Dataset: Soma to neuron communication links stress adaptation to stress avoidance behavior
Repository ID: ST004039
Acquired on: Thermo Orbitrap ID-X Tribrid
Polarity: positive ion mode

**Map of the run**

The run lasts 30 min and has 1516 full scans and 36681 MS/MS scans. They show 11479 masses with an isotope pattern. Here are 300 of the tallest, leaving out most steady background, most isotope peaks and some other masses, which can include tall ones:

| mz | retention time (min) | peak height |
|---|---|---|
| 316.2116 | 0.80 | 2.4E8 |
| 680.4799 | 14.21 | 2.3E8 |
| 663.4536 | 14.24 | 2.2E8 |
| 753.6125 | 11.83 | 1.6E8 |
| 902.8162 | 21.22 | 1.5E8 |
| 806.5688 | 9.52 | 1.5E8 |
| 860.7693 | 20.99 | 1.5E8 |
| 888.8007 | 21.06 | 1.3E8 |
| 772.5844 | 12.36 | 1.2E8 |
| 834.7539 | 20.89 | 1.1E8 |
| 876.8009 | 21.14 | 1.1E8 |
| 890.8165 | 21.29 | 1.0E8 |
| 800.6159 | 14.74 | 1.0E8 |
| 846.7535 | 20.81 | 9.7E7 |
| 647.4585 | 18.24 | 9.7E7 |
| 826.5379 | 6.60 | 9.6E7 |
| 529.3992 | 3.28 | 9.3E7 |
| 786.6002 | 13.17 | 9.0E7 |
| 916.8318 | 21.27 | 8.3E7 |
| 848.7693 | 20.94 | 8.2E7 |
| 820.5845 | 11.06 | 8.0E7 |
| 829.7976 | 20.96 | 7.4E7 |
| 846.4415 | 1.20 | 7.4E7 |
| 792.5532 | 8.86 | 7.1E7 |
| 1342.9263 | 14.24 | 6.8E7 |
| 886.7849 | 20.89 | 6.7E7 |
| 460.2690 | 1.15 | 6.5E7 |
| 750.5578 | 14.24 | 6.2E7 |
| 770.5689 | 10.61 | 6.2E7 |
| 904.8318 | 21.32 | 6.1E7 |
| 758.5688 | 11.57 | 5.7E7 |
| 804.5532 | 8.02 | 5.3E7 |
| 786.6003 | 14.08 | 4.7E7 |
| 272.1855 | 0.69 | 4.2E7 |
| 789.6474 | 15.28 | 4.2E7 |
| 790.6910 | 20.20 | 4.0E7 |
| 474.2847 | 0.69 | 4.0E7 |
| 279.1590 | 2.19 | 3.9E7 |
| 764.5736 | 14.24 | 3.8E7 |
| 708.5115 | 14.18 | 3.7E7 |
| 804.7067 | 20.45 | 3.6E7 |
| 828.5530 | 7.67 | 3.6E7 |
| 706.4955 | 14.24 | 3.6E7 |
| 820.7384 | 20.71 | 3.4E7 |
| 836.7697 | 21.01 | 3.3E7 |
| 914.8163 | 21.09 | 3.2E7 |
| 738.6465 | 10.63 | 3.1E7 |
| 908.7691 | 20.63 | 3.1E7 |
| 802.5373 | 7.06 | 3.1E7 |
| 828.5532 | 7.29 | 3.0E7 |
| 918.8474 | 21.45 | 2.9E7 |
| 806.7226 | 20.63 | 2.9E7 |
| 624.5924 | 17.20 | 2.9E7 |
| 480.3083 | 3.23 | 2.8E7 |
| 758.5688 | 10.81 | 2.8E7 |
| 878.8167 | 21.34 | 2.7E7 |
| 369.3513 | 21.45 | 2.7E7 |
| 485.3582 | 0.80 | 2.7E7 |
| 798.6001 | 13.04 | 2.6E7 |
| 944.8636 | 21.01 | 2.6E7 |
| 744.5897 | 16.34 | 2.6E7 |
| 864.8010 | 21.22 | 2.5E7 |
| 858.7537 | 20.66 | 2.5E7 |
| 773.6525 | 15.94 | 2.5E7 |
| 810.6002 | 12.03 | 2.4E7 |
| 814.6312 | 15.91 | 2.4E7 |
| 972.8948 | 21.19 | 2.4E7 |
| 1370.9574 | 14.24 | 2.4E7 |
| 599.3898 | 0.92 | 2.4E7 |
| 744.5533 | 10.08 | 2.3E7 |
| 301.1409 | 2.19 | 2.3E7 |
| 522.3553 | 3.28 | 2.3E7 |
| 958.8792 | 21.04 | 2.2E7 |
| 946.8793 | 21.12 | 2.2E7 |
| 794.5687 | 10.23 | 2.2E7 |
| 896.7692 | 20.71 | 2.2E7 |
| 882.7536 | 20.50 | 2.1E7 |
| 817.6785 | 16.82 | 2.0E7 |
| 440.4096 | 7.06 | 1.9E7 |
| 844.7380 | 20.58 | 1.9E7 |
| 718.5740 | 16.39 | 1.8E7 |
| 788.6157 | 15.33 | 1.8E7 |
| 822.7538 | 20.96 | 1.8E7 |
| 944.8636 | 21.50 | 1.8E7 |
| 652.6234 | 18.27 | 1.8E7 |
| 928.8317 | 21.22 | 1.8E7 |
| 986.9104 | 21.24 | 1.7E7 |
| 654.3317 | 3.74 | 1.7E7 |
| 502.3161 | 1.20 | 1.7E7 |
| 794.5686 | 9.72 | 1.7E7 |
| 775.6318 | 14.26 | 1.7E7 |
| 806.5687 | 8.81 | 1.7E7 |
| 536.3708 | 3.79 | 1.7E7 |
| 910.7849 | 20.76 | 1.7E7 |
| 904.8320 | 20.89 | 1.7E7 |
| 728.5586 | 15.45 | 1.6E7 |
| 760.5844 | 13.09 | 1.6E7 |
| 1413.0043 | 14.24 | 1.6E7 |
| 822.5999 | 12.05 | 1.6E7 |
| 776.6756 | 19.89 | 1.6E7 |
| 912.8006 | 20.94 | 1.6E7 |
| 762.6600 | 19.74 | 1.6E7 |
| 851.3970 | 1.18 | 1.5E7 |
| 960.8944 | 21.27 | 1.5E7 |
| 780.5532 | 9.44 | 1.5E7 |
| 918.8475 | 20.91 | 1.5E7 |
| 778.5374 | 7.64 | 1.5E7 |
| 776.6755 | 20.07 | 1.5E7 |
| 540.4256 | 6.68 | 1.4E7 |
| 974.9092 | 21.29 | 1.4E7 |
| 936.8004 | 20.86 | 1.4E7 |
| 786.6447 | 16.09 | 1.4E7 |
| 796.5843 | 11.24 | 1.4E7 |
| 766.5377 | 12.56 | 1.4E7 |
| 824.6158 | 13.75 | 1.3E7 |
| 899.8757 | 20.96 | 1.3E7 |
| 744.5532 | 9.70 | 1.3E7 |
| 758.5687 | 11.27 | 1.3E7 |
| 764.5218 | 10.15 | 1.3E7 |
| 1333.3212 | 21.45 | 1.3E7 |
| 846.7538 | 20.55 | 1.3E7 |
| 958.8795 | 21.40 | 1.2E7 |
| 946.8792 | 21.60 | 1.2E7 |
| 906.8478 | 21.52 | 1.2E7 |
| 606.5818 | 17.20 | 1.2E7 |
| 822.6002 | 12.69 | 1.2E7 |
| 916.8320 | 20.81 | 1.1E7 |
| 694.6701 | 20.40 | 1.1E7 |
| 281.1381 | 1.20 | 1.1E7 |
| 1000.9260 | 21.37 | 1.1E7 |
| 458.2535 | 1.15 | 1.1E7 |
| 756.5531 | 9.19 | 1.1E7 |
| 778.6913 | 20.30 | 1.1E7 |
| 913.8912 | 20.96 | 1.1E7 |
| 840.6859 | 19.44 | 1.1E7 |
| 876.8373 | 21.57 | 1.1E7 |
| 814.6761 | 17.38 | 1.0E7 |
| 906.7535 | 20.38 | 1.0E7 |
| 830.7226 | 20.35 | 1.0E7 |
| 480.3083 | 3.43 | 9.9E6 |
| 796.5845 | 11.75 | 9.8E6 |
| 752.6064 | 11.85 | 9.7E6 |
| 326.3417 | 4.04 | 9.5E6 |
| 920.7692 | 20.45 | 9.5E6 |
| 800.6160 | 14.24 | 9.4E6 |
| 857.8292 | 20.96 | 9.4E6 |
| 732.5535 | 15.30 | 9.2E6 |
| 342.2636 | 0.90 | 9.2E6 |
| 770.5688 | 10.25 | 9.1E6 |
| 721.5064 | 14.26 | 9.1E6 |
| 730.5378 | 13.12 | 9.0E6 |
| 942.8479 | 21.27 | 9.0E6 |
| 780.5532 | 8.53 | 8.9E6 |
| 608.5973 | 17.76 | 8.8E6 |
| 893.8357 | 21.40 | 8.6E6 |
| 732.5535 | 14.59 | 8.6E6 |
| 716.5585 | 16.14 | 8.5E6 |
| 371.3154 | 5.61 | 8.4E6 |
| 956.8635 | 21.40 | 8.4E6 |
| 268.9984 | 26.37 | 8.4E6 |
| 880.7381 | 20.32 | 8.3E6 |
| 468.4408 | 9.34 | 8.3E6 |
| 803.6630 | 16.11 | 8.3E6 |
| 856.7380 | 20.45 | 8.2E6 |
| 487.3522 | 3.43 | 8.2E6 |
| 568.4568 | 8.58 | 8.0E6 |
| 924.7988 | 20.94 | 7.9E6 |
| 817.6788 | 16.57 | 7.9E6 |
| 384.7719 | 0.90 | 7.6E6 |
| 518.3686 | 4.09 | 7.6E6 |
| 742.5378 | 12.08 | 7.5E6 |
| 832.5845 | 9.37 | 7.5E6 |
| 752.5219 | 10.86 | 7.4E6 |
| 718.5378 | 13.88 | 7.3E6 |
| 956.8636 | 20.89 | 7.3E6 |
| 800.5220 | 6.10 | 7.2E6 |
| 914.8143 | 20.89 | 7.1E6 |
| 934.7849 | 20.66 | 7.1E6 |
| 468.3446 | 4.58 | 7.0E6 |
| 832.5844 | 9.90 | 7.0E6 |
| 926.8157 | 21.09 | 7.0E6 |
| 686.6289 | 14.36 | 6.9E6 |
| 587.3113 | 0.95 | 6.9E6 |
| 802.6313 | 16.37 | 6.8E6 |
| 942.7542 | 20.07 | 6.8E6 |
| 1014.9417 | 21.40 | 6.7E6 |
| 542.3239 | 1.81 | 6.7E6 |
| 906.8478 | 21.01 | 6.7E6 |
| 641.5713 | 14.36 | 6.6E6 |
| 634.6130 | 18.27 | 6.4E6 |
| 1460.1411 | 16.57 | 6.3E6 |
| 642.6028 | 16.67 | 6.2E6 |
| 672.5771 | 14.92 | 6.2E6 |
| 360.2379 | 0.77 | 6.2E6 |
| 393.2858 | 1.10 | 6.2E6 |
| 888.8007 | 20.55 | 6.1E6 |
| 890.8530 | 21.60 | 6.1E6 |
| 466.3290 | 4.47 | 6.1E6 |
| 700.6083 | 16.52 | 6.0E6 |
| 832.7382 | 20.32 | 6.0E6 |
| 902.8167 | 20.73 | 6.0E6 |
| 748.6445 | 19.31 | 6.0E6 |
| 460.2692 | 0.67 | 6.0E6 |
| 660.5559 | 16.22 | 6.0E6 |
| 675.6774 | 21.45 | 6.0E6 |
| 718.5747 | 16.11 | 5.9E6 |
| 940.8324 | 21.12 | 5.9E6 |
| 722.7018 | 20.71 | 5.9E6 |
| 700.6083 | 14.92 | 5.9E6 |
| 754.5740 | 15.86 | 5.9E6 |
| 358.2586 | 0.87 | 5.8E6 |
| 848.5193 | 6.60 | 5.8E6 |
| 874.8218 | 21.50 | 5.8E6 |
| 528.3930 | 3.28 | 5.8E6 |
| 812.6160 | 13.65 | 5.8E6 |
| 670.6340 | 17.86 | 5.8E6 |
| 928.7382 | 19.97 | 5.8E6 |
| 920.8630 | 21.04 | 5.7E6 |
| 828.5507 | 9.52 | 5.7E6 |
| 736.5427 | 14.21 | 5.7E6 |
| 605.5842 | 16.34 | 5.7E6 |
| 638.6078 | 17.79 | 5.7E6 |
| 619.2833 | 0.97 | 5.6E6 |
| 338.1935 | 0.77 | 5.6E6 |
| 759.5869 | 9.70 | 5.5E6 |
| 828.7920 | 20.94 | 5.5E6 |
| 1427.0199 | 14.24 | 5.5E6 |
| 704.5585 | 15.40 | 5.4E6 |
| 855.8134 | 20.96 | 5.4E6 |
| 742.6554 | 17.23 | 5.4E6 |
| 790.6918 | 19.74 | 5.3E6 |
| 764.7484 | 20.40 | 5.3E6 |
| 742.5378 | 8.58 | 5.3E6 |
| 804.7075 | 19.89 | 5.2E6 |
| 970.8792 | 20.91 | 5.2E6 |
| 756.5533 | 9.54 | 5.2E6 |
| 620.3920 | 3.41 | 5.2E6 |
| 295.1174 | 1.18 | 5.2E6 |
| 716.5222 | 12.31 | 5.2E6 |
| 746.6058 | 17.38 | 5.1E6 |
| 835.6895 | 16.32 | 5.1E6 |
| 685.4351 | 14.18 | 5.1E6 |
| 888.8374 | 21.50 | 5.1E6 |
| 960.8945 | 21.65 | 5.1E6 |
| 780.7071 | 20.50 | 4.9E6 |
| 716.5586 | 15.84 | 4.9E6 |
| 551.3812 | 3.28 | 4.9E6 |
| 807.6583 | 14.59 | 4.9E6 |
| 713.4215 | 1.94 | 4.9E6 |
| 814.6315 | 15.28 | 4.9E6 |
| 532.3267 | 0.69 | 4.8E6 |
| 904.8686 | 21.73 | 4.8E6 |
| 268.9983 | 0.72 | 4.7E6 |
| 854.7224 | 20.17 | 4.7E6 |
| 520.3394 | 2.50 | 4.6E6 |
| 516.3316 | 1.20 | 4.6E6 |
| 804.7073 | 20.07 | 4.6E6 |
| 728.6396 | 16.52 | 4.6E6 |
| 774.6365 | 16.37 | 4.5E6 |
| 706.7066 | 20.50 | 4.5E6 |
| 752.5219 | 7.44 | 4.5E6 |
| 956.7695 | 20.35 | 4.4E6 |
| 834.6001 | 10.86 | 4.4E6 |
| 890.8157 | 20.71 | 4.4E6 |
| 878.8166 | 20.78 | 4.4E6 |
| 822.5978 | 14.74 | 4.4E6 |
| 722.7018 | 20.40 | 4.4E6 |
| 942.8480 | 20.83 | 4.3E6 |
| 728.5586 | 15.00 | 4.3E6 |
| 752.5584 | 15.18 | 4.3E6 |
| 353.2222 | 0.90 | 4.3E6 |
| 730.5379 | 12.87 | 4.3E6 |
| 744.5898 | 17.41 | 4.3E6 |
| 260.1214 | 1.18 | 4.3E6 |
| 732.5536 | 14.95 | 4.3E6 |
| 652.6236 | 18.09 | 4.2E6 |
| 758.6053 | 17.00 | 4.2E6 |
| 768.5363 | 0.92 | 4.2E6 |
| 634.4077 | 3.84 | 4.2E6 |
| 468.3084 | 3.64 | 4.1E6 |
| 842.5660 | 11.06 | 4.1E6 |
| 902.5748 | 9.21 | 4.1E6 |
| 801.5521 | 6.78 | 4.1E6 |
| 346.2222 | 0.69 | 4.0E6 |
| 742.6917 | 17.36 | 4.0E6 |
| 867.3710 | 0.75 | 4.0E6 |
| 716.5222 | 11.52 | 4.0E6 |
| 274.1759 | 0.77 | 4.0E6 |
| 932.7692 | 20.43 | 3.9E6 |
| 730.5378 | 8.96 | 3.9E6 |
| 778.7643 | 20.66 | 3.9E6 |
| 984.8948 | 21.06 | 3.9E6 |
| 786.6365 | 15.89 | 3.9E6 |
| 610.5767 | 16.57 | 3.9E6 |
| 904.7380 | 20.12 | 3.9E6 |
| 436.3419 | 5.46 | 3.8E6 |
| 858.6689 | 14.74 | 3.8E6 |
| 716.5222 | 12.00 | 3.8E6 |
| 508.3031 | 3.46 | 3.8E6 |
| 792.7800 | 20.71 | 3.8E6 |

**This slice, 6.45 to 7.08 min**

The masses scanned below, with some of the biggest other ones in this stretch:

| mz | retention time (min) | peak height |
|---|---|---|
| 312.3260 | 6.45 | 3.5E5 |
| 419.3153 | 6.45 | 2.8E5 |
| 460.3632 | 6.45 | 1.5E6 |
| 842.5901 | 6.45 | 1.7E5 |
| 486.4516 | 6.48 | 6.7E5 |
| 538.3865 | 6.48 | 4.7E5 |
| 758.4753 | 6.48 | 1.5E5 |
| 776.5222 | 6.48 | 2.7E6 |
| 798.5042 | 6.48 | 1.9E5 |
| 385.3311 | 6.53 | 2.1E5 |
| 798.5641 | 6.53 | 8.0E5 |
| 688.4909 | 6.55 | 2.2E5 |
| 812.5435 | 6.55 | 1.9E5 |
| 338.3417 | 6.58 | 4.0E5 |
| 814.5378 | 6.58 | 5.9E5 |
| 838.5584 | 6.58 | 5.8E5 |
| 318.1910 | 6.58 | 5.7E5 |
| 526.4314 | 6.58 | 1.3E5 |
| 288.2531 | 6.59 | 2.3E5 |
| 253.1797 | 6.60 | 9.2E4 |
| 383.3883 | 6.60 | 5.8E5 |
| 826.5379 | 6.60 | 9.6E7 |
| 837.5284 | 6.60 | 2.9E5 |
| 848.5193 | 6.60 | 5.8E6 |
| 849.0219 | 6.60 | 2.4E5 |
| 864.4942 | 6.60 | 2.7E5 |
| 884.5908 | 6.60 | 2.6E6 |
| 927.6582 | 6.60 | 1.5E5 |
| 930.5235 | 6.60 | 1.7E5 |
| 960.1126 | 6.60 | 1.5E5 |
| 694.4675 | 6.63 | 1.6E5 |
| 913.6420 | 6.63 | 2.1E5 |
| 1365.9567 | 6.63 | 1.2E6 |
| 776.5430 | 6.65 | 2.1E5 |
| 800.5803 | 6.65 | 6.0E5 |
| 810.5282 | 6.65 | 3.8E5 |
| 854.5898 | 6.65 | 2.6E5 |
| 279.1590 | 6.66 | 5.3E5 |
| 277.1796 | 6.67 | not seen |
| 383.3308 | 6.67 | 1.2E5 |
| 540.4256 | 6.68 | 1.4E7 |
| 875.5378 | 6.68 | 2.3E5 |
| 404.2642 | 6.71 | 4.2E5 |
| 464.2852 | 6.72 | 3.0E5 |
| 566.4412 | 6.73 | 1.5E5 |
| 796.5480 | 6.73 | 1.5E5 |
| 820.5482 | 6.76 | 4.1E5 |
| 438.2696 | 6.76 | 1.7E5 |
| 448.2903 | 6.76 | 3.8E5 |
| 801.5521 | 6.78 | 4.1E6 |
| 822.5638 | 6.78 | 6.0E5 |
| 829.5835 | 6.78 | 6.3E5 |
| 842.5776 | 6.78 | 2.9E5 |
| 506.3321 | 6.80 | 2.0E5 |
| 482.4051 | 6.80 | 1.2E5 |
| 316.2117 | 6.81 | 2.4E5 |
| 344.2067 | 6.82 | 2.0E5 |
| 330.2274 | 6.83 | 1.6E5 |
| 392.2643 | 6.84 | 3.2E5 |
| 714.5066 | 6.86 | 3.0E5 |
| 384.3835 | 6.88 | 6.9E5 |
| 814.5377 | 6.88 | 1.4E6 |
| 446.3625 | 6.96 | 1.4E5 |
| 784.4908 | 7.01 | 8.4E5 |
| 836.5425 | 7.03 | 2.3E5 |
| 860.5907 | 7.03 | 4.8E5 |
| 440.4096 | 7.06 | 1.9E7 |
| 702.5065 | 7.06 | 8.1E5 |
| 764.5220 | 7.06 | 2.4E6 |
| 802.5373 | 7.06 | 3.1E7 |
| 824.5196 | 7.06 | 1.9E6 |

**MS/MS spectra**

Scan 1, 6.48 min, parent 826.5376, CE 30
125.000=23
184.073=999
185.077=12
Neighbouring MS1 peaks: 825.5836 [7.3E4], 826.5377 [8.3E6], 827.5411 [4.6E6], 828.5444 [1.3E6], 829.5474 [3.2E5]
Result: [M+H]+ of PC 40:10, C48H76NO8P.
Peak assignments:
  184.073: C5H15NO4P+

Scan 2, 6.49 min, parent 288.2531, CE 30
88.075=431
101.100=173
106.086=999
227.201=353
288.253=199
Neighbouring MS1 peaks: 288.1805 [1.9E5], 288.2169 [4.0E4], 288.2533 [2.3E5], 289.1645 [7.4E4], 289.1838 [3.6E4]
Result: [M+H]+ of C16H33NO3: Lauryl diethanolamide, CCCCCCCCCCCC(=O)N(CCO)CCO, or an isomer much like it. Likely class: Fatty Acyls.
Peak assignments:
  288.253: C16H34NO3+ (precursor)
  227.201: C14H27O2+ (loss of C2H7NO)
  106.086: C4H12NO2+
  88.075: C4H10NO+
Structure candidates for C16H33NO3 [M+H]+, most likely first:
  Lauryl diethanolamide, CCCCCCCCCCCC(=O)N(CCO)CCO (16%)
  none of these (84%)

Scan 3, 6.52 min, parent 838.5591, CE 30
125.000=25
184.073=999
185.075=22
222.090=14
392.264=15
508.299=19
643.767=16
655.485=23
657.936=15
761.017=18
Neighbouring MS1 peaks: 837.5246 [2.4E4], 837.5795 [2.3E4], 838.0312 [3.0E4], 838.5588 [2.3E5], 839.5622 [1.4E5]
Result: Composition C46H81NO10P+; not identified further.
Peak assignments:
  184.073: C5H15NO4P+

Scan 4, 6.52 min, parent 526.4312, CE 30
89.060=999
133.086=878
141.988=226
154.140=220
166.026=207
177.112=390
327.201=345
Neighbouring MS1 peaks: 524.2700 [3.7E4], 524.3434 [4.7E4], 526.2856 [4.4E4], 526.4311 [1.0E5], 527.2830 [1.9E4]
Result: C27H60NO8+; most likely C27H56O8 as [M+NH4]+. No structure assigned. Likely class: Organooxygen compounds.
Peak assignments:
  327.201: C14H31O8+
Structure candidates for C27H56O8 [M+NH4]+, most likely first:
  CCCCCCCCCCCCCOCCOCCOCCOCCOCCOCCOCCO (19%)
  CCCCCCCCCCCC(C)OCCOCCOCCOCCOCCOCCOCCO (in silico) (10%)
  none of these (71%)

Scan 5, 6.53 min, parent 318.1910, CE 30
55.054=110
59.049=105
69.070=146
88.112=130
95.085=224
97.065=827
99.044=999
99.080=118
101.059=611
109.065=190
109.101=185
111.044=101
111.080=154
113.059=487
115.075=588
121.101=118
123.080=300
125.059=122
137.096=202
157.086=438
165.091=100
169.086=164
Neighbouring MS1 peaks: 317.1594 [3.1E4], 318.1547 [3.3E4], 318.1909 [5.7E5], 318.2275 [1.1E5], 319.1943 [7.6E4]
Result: Composition C15H28NO6+; not identified further.
Peak assignments:
  169.086: C9H13O3+
  165.091: C10H13O2+
  157.086: C8H13O3+
  137.096: C9H13O+
  125.059: C7H9O2+
  123.080: C8H11O+
  121.101: C9H13+
  115.075: C6H11O2+
  113.059: C6H9O2+
  111.080: C7H11O+
  111.044: C6H7O2+
  109.101: C8H13+
  109.065: C7H9O+
  101.059: C5H9O2+
  99.080: C6H11O+
  99.044: C5H7O2+
  97.065: C6H9O+
  95.085: C7H11+
  69.070: C5H9+
  59.049: C3H7O+
  55.054: C4H7+

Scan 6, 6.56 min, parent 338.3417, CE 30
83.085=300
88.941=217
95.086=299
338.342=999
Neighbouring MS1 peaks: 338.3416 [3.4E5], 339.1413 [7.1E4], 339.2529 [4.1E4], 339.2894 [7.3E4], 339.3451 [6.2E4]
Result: Composition C22H44NO+; not identified further.
Peak assignments:
  338.342: C22H44NO+ (precursor)
  95.086: C7H11+
  83.085: C6H11+

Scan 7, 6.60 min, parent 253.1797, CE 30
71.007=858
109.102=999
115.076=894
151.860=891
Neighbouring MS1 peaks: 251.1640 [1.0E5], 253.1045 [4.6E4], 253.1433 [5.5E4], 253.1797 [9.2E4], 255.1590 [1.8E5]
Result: Composition C15H25O3+; not identified further.
Peak assignments:
  115.076: C6H11O2+
  109.102: C8H13+

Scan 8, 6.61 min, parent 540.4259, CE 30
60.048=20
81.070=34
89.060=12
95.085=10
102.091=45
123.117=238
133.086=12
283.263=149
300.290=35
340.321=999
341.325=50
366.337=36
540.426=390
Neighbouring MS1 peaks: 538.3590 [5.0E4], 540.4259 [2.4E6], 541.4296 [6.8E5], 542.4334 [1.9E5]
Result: Composition C31H58NO6+; not identified further.
Peak assignments:
  540.426: C31H58NO6+ (precursor)
  340.321: C21H42NO2+
  283.263: C18H35O2+
  123.117: C9H15+
  102.091: C5H12NO+

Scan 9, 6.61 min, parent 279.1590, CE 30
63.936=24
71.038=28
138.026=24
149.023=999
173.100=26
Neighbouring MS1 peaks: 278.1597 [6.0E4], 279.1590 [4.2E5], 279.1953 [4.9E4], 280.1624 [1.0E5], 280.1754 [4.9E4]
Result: Composition C16H23O4+; not identified further. Likely class: Benzene and substituted derivatives.
Peak assignments:
  149.023: C8H5O3+
Structure candidates for C16H22O4 [M+H]+, most likely first:
  Dibutyl phthalate, CCCCOC(=O)c1ccccc1C(=O)OCCCC (26%)
  Diisobutyl phthalate, CC(C)COC(=O)c1ccccc1C(=O)OCC(C)C (7%)
  Octyl hydrogen phthalate, CCCCCCCCOC(=O)c1ccccc1C(=O)O (5%)
  none of these (62%)

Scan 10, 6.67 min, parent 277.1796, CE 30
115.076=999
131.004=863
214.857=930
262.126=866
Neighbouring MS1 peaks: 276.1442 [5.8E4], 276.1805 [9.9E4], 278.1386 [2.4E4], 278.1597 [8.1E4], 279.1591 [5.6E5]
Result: Ion formula probably C17H25O3+. Some main peaks are unassigned, so the spectrum may be mixed.

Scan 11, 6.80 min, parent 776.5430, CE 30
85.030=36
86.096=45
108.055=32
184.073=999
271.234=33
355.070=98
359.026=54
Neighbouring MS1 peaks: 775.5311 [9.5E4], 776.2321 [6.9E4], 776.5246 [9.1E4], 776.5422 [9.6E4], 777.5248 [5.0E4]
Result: Probably PS 35:1, C41H78NO10P, as [M+H]+. The spectrum may be mixed.
Peak assignments:
  184.073: C5H15NO4P+
  86.096: C5H12N+

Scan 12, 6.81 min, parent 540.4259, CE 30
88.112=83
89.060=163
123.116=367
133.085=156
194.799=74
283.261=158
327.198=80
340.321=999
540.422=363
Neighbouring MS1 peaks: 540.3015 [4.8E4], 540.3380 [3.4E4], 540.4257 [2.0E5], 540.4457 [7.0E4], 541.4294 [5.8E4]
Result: C31H58NO6+; most likely C31H57NO6 as [M+H]+. No structure assigned.
Peak assignments:
  540.422: C31H58NO6+ (precursor)
  340.321: C21H42NO2+
  123.116: C9H15+
  88.112: C5H14N+
Structure candidates for C31H57NO6 [M+H]+, most likely first:
  CCCCCCCCCCCCCCCC(=O)OCCN1C(C)(C)CC(OC(=O)CCC(=O)O)CC1(C)C (in silico) (23%)
  none of these (77%)

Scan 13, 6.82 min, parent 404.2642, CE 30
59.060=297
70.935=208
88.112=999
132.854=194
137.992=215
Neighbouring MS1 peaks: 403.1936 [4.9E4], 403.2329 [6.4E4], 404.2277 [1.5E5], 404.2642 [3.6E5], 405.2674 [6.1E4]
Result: Ion formula probably C20H38NO7+. A better scan would help confirm this.
Peak assignments:
  88.112: C5H14N+

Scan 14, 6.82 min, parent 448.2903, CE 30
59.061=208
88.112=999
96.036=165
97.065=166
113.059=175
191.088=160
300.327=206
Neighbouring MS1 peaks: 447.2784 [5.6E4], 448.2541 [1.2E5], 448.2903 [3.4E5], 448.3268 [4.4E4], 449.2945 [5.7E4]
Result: By mass alone: 113.059 C6H9O2+, 88.112 C5H14N+, 59.061 C2H7N2+. No confident formula. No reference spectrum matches.

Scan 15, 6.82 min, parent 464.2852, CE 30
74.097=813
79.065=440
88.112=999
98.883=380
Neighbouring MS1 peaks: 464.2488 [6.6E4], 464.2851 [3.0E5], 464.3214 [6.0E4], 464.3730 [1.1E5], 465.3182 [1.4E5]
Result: Ion formula probably C22H42NO9+. This ion alone may not settle the call.
Peak assignments:
  88.112: C5H14N+
  74.097: C4H12N+

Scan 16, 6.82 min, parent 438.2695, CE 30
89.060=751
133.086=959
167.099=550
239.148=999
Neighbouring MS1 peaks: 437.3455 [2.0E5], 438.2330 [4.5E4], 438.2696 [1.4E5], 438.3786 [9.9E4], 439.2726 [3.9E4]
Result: Ion formula probably C20H40NO9+. This ion alone may not settle the call. The spectrum may be mixed.
Peak assignments:
  239.148: C10H23O6+
  133.086: C6H13O3+
  89.060: C4H9O2+

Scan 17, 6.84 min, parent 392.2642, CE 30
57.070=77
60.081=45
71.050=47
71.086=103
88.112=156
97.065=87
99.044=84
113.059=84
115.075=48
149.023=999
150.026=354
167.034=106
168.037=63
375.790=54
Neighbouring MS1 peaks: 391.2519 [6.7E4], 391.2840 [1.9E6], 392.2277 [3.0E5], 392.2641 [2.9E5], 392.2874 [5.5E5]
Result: Ion formula probably C19H38NO7+. This ion alone may not settle the call. The spectrum may be mixed.
Peak assignments:
  167.034: C8H7O4+
  149.023: C8H5O3+
  115.075: C6H11O2+
  113.059: C6H9O2+
  99.044: C5H7O2+
  97.065: C6H9O+
  88.112: C5H14N+
  71.086: C5H11+
  71.050: C4H7O+
  60.081: C3H10N+
  57.070: C4H9+

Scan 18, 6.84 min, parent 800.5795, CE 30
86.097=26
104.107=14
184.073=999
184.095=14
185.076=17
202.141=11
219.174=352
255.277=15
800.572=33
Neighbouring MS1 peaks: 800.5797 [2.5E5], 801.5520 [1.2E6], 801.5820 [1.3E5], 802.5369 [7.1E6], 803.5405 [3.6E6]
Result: Probably PC 36:3;O, C44H82NO9P, as [M+H]+.
Peak assignments:
  800.572: C44H83NO9P+ (precursor)
  219.174: C15H23O+
  184.073: C5H15NO4P+

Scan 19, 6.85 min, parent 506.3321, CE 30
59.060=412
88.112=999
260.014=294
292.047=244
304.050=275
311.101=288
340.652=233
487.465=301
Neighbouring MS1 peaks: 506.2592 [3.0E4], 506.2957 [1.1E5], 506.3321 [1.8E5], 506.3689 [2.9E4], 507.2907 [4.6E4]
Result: By mass alone: 88.112 C5H14N+, 59.060 C2H7N2+. No confident formula. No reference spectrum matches. The spectrum may be mixed.

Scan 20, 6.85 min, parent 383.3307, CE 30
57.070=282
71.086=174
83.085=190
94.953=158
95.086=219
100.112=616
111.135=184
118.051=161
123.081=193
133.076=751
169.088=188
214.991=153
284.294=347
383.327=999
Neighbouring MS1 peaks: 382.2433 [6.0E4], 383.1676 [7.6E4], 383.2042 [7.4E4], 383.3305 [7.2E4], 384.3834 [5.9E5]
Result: By mass alone: 133.076 C8H9N2+, 100.112 C6H14N+, 95.086 C7H11+, 83.085 C6H11+, 71.086 C5H11+, 57.070 C4H9+. No confident formula. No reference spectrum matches. The spectrum may be mixed.

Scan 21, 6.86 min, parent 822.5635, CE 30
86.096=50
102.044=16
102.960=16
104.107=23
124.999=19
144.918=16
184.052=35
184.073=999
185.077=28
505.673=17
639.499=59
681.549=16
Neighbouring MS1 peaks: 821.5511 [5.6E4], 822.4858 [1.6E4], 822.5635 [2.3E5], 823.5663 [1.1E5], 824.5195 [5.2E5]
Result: C46H81NO9P+; most likely C46H80NO9P as [M+H]+. No structure assigned. Likely class: Glycerophospholipids.
Peak assignments:
  184.073: C5H15NO4P+
  86.096: C5H12N+

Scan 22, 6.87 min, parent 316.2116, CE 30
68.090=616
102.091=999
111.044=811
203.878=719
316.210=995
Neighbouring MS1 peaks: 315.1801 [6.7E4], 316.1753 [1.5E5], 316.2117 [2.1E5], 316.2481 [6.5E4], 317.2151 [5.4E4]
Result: Ion formula probably C16H30NO5+. The spectrum may be mixed.
Peak assignments:
  316.210: C16H30NO5+ (precursor)
  111.044: C6H7O2+
  102.091: C5H12NO+

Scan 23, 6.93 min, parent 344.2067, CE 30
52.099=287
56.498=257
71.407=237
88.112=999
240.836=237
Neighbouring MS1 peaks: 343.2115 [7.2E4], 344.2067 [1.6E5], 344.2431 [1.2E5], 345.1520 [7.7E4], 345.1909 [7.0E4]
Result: Ion formula probably C17H30NO6+. This ion alone may not settle the call. Some main peaks are unassigned, so the spectrum may be mixed. The spectrum may be mixed.

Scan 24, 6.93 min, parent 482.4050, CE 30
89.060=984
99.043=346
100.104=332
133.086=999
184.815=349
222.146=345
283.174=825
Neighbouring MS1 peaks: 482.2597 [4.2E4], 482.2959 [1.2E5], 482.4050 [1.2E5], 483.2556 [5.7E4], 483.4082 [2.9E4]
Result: C25H56NO7+; most likely C25H52O7 as [M+NH4]+. No structure assigned. Likely class: Organooxygen compounds.
Peak assignments:
  283.174: C12H27O7+
  99.043: C5H7O2+

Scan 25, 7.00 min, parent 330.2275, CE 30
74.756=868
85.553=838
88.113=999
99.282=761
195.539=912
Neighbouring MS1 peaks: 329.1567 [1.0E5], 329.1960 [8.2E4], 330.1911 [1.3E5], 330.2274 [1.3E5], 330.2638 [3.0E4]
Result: Ion formula probably C17H32NO5+. A better scan would help confirm this. Some main peaks are unassigned, so the spectrum may be mixed. The spectrum may be mixed.

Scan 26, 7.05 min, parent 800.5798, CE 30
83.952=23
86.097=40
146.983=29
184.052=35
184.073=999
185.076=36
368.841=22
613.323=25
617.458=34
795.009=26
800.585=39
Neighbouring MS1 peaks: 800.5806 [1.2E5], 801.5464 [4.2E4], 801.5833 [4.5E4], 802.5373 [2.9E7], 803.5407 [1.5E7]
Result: Ion formula probably C44H83NO9P+. Likely class: Glycerophospholipids.
Peak assignments:
  800.585: C44H83NO9P+ (precursor)
  184.073: C5H15NO4P+
  86.097: C5H12N+

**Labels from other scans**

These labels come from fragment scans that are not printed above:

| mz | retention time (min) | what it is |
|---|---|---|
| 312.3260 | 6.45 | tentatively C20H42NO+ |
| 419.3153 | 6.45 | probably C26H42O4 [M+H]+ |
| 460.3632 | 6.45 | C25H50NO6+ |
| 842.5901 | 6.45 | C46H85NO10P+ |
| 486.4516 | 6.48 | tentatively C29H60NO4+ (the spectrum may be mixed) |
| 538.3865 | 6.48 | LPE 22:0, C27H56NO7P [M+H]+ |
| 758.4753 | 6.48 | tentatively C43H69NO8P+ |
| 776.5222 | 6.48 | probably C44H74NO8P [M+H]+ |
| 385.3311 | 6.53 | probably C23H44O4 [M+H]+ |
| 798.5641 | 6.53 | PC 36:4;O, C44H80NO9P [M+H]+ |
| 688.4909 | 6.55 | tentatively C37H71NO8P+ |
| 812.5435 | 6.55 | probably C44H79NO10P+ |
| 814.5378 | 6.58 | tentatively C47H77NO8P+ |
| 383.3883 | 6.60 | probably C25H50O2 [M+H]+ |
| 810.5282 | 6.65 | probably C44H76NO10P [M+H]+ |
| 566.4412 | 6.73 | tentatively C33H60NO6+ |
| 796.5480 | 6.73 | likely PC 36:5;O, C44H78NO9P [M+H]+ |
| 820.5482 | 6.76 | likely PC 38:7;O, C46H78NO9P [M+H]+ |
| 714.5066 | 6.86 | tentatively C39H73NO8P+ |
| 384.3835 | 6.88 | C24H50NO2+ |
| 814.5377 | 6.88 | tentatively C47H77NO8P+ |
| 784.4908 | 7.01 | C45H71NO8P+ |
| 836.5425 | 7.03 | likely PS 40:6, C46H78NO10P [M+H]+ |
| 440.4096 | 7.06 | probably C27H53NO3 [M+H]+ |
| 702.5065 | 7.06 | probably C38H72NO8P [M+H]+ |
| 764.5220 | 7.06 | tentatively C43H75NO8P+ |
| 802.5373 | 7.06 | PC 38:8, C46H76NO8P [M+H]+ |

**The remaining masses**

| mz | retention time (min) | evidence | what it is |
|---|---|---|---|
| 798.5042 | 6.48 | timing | probably [M+Na]+ of the molecule that gives 776.5222 (C44H74NO8P) |
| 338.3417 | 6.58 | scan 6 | C22H44NO+ |
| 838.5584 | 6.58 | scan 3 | C46H81NO10P+ |
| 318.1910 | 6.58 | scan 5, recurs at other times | C15H28NO6+ (perhaps background, or a peak's tail) |
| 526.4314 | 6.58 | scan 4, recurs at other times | probably C27H56O8 [M+NH4]+ (perhaps background, or a peak's tail) |
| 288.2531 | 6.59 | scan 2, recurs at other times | Lauryl diethanolamide or an isomer, C16H33NO3 [M+H]+, usually a lab contaminant (perhaps background, or a peak's tail) |
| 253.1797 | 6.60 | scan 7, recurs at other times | C15H25O3+ (perhaps background, or a peak's tail) |
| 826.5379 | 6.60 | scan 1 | PC 40:10, C48H76NO8P [M+H]+ |
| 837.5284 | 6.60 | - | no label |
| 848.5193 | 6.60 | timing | probably [M+Na]+ of the molecule that gives 826.5379 (PC 40:10) |
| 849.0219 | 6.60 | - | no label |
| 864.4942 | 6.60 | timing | probably [M+K]+ of the molecule that gives 826.5379 (PC 40:10) |
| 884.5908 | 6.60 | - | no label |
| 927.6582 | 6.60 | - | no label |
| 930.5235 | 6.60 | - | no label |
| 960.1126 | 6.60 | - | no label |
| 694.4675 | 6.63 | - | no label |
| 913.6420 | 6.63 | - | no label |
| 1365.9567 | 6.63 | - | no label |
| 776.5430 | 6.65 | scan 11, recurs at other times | likely PS 35:1, C41H78NO10P [M+H]+ (the spectrum may be mixed) (perhaps background, or a peak's tail) |
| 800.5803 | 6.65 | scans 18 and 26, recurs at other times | likely PC 36:3;O, C44H82NO9P [M+H]+ (perhaps background, or a peak's tail) |
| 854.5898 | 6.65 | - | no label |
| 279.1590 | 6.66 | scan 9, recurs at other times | C16H23O4+ (perhaps background, or a peak's tail) |
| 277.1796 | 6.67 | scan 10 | tentatively C17H25O3+ (the spectrum may be mixed) (not in the survey scan, so doubtful) |
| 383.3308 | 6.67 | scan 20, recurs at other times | no label (perhaps background, or a peak's tail) |
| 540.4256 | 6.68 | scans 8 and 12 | probably C31H57NO6 [M+H]+ |
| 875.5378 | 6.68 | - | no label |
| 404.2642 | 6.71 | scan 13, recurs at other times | tentatively C20H38NO7+ (perhaps background, or a peak's tail) |
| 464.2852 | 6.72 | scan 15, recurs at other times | tentatively C22H42NO9+ (perhaps background, or a peak's tail) |
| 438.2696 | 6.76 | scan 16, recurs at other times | tentatively C20H40NO9+ (the spectrum may be mixed) (perhaps background, or a peak's tail) |
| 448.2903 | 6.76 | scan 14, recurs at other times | no label (perhaps background, or a peak's tail) |
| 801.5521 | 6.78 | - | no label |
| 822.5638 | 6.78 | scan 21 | probably C46H80NO9P [M+H]+ |
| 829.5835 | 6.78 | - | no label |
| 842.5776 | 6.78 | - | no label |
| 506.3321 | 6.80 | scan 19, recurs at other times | no label (perhaps background, or a peak's tail) |
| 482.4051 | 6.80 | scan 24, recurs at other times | probably C25H52O7 [M+NH4]+ (perhaps background, or a peak's tail) |
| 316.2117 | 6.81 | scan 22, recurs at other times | tentatively C16H30NO5+ (the spectrum may be mixed) (perhaps background, or a peak's tail) |
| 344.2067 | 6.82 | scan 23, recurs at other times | tentatively C17H30NO6+ (the spectrum may be mixed) (perhaps background, or a peak's tail) |
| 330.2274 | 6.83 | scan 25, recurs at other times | tentatively C17H32NO5+ (the spectrum may be mixed) (perhaps background, or a peak's tail) |
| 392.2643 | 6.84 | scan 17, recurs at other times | tentatively C19H38NO7+ (the spectrum may be mixed) (perhaps background, or a peak's tail) |
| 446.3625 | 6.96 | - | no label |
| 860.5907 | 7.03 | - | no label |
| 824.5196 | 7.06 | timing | probably [M+Na]+ of the molecule that gives 802.5373 (PC 38:8) |

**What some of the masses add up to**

- At 6.48 min, 2 masses probably come from one molecule, C44H74NO8P: 776.5222 [M+H]+ and 798.5042 [M+Na]+.
- At 6.60 min, 3 masses probably come from one molecule, PC 40:10 (C48H76NO8P): 826.5379 [M+H]+, 848.5193 [M+Na]+ and 864.4942 [M+K]+.
- At 7.06 min, 2 masses probably come from one molecule, PC 38:8 (C46H76NO8P): 802.5373 [M+H]+ and 824.5196 [M+Na]+.